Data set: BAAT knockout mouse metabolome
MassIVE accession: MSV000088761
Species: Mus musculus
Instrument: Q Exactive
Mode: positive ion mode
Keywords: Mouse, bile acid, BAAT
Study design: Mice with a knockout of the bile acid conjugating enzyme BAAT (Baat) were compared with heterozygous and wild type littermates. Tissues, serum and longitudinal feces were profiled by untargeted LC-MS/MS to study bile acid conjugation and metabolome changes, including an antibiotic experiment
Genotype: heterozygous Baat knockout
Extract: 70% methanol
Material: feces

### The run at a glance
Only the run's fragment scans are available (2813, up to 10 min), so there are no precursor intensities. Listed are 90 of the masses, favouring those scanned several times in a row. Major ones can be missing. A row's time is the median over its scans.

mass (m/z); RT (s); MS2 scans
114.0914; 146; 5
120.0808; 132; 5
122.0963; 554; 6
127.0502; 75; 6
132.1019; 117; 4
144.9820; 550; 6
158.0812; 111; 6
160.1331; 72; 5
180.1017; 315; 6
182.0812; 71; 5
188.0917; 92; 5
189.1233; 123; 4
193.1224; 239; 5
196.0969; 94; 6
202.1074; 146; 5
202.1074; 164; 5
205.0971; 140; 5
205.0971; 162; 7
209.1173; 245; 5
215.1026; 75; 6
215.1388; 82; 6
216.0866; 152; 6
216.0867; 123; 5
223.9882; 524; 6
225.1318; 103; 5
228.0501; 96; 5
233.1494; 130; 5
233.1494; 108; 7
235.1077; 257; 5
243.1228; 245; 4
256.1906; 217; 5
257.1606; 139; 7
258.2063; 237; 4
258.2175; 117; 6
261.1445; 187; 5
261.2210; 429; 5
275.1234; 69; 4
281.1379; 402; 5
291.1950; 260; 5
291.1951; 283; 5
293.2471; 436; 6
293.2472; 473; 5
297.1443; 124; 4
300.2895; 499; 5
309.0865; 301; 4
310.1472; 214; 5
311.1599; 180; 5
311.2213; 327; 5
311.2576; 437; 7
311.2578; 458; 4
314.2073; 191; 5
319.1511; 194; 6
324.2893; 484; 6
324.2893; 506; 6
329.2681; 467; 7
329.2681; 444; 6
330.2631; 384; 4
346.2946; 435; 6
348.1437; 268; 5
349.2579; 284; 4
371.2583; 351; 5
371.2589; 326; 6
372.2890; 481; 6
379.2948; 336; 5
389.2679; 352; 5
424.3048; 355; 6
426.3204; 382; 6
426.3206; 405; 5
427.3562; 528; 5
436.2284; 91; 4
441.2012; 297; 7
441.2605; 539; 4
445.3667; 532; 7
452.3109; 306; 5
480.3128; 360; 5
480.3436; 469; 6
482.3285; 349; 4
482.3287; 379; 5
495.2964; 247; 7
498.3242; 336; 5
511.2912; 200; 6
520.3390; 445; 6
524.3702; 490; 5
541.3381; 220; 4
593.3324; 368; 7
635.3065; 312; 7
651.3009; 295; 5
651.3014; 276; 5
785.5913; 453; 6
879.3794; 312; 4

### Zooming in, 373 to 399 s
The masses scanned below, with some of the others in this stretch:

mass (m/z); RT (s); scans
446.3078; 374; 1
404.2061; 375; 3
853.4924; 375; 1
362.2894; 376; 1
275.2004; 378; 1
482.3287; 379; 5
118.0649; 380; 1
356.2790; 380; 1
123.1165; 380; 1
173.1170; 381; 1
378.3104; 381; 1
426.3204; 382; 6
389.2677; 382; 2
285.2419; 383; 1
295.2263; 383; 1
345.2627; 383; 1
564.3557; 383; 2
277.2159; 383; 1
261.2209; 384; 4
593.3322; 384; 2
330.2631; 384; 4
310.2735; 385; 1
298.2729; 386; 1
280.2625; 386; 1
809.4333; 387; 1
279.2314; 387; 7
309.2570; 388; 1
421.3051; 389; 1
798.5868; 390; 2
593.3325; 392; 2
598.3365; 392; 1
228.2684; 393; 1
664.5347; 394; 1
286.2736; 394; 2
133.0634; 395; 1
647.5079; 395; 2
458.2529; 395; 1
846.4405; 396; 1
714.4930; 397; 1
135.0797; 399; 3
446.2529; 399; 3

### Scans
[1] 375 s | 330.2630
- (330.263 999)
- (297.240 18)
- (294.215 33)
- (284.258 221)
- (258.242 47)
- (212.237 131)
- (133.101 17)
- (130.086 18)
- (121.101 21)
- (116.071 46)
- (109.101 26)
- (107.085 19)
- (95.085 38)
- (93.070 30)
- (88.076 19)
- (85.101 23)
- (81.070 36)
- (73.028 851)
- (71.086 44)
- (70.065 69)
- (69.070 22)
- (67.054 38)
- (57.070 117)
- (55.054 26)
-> The ion is C18H36NO4+. Confidence 0.99.

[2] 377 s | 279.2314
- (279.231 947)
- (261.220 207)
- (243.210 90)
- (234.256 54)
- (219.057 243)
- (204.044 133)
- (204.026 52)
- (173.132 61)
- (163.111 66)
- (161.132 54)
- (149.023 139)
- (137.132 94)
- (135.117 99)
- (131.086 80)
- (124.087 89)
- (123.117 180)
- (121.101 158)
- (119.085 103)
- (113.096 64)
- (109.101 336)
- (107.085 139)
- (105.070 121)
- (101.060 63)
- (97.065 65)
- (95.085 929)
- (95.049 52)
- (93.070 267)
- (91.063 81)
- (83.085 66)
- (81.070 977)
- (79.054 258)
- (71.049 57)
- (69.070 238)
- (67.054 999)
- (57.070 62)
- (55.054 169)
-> The ion is C18H31O2+. Confidence 1.00. Class: Fatty Acyls. Possibly formed in the source.

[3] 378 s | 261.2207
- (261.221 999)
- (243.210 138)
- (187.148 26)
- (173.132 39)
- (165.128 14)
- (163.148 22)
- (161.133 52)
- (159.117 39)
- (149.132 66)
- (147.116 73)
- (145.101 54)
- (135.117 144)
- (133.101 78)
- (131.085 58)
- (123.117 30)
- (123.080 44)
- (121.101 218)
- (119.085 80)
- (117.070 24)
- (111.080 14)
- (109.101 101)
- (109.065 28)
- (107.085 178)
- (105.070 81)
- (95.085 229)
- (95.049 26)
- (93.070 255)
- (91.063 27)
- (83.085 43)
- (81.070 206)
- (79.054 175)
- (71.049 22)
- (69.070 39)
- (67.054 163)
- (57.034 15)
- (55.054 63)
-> The ion is C18H29O+. Confidence 1.00.

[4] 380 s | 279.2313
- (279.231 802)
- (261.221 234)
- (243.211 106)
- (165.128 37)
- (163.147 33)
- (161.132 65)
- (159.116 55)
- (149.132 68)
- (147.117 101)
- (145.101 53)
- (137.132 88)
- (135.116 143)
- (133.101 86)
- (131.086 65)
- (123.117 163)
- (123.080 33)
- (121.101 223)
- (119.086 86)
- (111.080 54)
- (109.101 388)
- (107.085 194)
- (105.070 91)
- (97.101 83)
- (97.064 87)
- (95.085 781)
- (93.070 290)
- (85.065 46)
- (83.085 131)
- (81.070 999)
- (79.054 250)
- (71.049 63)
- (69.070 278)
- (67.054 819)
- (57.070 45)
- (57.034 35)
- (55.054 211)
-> The ion is C18H31O2+. Confidence 1.00. Class: Fatty Acyls. Possibly formed in the source.

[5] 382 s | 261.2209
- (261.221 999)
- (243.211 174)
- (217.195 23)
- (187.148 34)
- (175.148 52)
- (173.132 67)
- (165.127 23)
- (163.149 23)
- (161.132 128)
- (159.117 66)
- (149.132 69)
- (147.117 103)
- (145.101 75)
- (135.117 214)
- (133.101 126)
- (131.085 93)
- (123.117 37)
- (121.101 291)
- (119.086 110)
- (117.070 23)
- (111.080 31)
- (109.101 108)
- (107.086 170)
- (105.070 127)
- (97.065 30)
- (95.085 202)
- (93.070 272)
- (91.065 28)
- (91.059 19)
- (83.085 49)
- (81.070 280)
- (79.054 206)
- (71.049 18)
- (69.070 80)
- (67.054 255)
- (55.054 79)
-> The ion is C18H29O+. Confidence 1.00.

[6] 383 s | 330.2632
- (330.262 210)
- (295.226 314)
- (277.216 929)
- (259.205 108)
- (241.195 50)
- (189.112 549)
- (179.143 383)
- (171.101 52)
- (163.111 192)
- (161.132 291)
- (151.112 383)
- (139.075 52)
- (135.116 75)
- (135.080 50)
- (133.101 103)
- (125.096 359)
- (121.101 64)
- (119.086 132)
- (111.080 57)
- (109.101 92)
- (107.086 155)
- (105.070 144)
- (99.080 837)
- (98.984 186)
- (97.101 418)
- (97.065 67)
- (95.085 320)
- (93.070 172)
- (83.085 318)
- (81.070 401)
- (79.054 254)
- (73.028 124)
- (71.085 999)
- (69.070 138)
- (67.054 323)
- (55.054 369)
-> Likely formula C18H32O4 ([M+NH4]+, ion C18H36NO4+). Confidence 0.98.

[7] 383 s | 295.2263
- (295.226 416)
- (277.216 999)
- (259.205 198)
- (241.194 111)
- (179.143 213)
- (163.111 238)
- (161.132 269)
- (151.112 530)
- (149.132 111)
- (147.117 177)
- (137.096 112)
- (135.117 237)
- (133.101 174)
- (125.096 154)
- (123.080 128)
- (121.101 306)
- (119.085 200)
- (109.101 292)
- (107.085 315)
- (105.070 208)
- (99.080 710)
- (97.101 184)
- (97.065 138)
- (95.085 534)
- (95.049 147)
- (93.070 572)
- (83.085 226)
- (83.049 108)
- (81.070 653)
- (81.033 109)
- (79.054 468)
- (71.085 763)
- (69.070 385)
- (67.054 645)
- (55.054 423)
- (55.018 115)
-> The ion is C18H31O3+. Confidence 1.00.

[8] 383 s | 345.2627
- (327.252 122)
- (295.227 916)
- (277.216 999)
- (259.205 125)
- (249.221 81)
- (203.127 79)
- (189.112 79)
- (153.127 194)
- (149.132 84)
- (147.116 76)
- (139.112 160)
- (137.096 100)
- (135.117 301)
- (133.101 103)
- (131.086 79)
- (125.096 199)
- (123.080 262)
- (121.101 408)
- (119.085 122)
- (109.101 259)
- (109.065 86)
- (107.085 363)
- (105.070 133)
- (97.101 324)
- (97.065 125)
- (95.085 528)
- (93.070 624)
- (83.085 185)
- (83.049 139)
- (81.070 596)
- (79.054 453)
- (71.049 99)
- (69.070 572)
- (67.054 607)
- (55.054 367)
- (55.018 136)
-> Likely formula C19H36O5 ([M+H]+, ion C19H37O5+). Confidence 0.98. Class: Fatty Acyls.

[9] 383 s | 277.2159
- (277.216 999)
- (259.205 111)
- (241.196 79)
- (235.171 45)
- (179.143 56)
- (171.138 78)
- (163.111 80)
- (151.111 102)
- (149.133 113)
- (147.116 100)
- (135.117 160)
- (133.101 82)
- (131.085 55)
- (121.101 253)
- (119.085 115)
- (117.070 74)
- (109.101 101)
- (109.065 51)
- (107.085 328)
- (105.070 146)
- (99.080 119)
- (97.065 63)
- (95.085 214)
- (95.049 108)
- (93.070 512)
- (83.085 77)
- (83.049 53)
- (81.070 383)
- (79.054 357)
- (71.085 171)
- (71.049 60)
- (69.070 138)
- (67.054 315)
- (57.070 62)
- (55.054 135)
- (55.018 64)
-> The ion is C18H29O2+. Confidence 1.00.

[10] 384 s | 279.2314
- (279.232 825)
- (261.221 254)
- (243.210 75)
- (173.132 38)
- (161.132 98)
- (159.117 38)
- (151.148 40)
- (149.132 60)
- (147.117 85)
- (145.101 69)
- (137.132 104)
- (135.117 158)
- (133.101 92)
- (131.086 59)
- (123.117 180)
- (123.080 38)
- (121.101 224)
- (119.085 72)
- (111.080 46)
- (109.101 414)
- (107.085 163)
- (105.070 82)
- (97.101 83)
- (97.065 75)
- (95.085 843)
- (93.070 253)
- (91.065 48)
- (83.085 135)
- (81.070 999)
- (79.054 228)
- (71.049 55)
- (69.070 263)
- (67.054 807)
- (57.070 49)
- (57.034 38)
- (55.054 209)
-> The ion is C18H31O2+. Confidence 1.00. Class: Fatty Acyls. Possibly formed in the source.

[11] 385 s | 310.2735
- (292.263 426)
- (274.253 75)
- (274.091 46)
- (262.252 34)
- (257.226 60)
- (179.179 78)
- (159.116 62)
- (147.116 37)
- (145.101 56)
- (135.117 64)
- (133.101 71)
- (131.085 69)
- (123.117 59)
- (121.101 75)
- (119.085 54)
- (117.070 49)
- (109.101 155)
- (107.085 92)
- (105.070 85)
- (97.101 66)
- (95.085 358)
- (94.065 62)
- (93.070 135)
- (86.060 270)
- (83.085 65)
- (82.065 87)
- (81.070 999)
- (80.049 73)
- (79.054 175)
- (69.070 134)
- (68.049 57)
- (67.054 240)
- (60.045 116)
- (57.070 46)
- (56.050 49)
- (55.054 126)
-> The ion is C19H36NO2+. Confidence 1.00.

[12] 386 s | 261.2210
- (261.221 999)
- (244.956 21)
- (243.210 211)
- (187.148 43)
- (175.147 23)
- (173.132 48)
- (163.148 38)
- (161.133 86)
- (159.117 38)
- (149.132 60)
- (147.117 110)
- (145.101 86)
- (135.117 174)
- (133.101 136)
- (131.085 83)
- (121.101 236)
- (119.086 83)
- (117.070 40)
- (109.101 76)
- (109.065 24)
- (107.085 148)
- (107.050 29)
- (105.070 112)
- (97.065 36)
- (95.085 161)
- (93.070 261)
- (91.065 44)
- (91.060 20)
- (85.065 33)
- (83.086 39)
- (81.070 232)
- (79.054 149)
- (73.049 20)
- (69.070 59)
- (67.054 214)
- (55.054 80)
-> The ion is C18H29O+. Confidence 1.00.

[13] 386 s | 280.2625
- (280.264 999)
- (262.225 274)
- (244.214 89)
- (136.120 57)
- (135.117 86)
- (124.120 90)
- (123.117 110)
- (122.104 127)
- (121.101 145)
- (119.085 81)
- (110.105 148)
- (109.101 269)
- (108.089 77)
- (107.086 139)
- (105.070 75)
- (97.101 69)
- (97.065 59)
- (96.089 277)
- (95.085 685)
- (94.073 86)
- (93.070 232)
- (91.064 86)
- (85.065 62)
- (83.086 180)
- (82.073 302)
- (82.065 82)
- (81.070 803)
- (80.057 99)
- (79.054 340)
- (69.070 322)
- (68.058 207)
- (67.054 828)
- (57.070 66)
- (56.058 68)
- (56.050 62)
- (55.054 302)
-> The ion is C18H34NO+. Confidence 0.95.

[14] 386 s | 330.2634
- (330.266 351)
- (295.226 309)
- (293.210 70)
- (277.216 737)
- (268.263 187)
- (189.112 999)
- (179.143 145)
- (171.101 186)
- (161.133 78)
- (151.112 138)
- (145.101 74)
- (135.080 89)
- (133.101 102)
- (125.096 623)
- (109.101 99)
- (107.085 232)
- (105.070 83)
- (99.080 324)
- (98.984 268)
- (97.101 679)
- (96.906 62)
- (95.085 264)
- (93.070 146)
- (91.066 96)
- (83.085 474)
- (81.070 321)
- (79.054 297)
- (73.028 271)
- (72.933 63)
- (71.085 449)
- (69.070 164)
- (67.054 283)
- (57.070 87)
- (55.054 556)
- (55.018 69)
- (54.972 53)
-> The ion is C18H36NO4+. Confidence 1.00. Class: Fatty Acyls.

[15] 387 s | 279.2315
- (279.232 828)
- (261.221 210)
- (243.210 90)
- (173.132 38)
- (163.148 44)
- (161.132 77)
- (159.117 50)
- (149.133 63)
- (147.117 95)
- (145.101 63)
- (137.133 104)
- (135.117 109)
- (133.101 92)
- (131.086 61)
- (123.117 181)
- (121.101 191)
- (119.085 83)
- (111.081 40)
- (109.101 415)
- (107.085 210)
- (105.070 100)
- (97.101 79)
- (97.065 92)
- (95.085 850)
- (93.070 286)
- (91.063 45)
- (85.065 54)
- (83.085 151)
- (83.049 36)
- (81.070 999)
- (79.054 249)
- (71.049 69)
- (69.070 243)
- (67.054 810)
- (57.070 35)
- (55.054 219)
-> The ion is C18H31O2+. Confidence 1.00. Class: Fatty Acyls. Possibly formed in the source.

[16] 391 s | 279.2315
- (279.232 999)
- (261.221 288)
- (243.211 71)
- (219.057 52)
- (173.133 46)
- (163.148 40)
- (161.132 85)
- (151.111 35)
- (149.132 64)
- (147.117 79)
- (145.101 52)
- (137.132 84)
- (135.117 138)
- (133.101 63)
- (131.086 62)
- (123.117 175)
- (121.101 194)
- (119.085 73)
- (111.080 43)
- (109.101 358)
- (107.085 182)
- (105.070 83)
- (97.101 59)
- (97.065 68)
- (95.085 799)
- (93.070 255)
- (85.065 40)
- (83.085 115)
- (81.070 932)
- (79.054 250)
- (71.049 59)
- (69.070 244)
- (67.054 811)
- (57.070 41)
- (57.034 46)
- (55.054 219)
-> The ion is C18H31O2+. Confidence 1.00. Class: Fatty Acyls. Possibly formed in the source.

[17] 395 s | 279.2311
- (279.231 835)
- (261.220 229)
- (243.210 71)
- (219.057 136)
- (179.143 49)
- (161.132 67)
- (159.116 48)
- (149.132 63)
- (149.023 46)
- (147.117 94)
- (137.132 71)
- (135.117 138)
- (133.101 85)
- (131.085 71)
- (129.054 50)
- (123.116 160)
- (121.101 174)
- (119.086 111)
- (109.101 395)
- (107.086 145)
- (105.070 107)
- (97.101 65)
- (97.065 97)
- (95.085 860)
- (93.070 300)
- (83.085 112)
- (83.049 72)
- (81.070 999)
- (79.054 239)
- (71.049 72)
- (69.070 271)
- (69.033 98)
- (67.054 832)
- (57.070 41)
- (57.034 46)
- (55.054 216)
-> The ion is C18H31O2+. Confidence 1.00. Class: Fatty Acyls. Possibly formed in the source.

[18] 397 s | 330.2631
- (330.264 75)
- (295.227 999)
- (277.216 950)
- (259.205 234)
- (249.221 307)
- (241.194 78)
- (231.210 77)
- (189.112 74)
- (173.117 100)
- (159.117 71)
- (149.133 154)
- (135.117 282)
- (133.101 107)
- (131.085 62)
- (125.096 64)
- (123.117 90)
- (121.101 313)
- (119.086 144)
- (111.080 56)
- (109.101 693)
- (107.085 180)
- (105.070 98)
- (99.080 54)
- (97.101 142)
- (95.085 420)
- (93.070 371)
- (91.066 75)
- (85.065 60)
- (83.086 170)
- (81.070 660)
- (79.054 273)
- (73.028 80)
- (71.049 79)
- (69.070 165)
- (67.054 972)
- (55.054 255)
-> Likely formula C18H32O4 ([M+NH4]+, ion C18H36NO4+). Confidence 0.99.
Candidates for C18H32O4 [M+NH4]+, with the chance of each:
  8-[3-(8-oxooctyl)oxiran-2-yl]octanoic acid, O=CCCCCCCCC1OC1CCCCCCCC(=O)O, p=0.05
  12-(5-ethyloxolan-2-yl)-12-hydroxydodec-9-enoic acid, CCC1CCC(C(O)CC=CCCCCCCCC(=O)O)O1, p=0.03
  other, p=0.92

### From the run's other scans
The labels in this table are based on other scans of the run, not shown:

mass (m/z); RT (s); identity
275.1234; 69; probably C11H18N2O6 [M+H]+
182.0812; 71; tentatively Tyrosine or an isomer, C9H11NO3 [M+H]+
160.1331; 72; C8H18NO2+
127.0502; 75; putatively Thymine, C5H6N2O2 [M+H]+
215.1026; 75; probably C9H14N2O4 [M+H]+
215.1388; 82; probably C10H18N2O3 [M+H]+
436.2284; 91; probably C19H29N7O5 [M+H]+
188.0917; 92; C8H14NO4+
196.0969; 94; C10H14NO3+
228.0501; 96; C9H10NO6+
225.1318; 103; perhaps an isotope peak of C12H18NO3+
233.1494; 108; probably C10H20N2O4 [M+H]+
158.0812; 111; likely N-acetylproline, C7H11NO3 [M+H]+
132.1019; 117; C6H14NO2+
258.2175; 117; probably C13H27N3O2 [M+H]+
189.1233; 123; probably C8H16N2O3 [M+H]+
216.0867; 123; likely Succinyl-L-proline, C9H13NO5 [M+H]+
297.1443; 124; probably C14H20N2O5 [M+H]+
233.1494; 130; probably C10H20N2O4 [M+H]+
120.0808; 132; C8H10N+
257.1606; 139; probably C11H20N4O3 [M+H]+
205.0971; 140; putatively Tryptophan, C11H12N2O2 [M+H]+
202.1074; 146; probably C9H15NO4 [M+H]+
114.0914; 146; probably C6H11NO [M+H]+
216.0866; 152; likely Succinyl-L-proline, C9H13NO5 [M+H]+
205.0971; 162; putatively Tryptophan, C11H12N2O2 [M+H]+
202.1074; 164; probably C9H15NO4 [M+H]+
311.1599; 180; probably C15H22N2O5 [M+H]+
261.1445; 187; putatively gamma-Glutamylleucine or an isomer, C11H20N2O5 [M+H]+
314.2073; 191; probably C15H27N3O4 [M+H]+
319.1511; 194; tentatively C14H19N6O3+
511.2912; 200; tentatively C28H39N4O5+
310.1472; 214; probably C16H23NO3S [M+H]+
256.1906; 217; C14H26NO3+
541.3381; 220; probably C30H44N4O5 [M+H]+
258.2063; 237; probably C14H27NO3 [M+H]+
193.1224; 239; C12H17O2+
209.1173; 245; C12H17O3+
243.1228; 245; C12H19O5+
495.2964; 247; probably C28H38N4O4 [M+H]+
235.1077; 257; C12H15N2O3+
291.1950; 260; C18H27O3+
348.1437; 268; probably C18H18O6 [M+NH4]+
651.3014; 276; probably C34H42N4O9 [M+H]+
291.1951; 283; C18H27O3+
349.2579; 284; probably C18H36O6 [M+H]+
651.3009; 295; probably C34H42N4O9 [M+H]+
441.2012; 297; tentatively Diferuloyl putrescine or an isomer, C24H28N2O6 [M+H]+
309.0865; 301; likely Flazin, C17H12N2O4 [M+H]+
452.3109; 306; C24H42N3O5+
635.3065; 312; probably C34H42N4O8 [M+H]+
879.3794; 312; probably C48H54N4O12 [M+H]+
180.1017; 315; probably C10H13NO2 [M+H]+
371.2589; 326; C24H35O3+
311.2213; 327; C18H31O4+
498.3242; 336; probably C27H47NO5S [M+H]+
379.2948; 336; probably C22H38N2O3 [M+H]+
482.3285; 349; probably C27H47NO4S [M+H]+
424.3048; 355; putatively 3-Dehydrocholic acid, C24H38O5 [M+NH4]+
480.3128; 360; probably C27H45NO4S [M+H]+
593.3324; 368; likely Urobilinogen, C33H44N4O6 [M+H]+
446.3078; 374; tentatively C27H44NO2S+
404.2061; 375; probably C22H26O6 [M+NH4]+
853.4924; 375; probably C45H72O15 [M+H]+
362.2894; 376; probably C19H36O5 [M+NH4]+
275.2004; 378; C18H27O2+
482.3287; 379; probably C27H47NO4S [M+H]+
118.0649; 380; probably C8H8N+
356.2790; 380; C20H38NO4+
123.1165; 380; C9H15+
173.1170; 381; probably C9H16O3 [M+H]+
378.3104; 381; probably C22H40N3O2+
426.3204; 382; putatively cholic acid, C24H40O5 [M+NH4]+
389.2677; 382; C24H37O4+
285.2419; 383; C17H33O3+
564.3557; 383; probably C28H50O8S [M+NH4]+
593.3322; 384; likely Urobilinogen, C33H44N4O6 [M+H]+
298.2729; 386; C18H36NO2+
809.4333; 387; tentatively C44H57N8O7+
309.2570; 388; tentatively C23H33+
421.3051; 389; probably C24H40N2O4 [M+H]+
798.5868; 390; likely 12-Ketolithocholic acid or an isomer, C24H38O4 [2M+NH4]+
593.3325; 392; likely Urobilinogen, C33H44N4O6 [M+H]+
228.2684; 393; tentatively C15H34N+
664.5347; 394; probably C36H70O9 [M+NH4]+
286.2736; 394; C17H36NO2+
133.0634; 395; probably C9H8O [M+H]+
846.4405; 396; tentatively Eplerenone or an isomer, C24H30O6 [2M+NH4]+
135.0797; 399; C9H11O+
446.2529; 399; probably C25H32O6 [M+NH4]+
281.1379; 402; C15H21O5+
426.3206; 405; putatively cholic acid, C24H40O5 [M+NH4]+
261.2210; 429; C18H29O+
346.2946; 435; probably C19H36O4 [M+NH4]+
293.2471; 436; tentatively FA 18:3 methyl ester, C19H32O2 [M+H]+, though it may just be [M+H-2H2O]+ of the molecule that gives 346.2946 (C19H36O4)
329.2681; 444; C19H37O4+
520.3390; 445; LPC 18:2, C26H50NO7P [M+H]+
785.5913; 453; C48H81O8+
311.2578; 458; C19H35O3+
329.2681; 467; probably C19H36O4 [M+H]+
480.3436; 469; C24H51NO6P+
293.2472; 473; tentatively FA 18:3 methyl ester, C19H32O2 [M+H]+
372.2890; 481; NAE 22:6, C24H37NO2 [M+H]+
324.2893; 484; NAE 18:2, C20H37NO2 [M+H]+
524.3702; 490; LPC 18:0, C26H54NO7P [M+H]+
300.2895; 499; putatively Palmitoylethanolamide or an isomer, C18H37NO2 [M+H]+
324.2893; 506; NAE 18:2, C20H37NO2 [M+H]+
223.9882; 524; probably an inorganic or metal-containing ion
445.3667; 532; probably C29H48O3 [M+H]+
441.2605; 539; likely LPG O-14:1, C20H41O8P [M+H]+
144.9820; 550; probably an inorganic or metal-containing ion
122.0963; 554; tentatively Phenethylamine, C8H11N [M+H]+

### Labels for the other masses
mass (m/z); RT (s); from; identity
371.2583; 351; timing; probably [M+H-2H2O]+ of the molecule that gives 424.3048 (putatively 3-Dehydrocholic acid)
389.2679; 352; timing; probably [M+H-H2O]+ of the molecule that gives 424.3048 (putatively 3-Dehydrocholic acid)
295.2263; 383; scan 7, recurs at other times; C18H31O3+ (perhaps background, or a peak's tail)
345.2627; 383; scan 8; probably C19H36O5 [M+H]+
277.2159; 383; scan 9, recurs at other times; C18H29O2+ (perhaps background, or a peak's tail)
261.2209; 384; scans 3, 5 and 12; C18H29O+
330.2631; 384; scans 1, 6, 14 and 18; probably C18H32O4 [M+NH4]+
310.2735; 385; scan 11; C19H36NO2+
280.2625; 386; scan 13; C18H34NO+
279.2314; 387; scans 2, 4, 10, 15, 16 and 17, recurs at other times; C18H31O2+ (perhaps background, or a peak's tail)
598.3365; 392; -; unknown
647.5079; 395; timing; probably [M+H]+ of the molecule that gives 664.5347 (C36H70O9)
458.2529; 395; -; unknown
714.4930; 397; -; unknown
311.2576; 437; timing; probably [M+H-H2O]+ of the molecule that gives 346.2946 (C19H36O4)
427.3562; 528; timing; probably [M+H-H2O]+ of the molecule that gives 445.3667 (C29H48O3)

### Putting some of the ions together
- At 355 s, 3 masses probably come from one molecule, putatively 3-Dehydrocholic acid (C24H38O5): 424.3048 [M+NH4]+, 389.2679 [M+H-H2O]+ and 371.2583 [M+H-2H2O]+.
- At 394 s, 2 masses probably come from one molecule, C36H70O9: 664.5347 [M+NH4]+ and 647.5079 [M+H]+.
- At 435 s, 2 masses probably come from one molecule, C19H36O4: 346.2946 [M+NH4]+ and 311.2576 [M+H-H2O]+.
- At 532 s, 2 masses probably come from one molecule, C29H48O3: 445.3667 [M+H]+ and 427.3562 [M+H-H2O]+.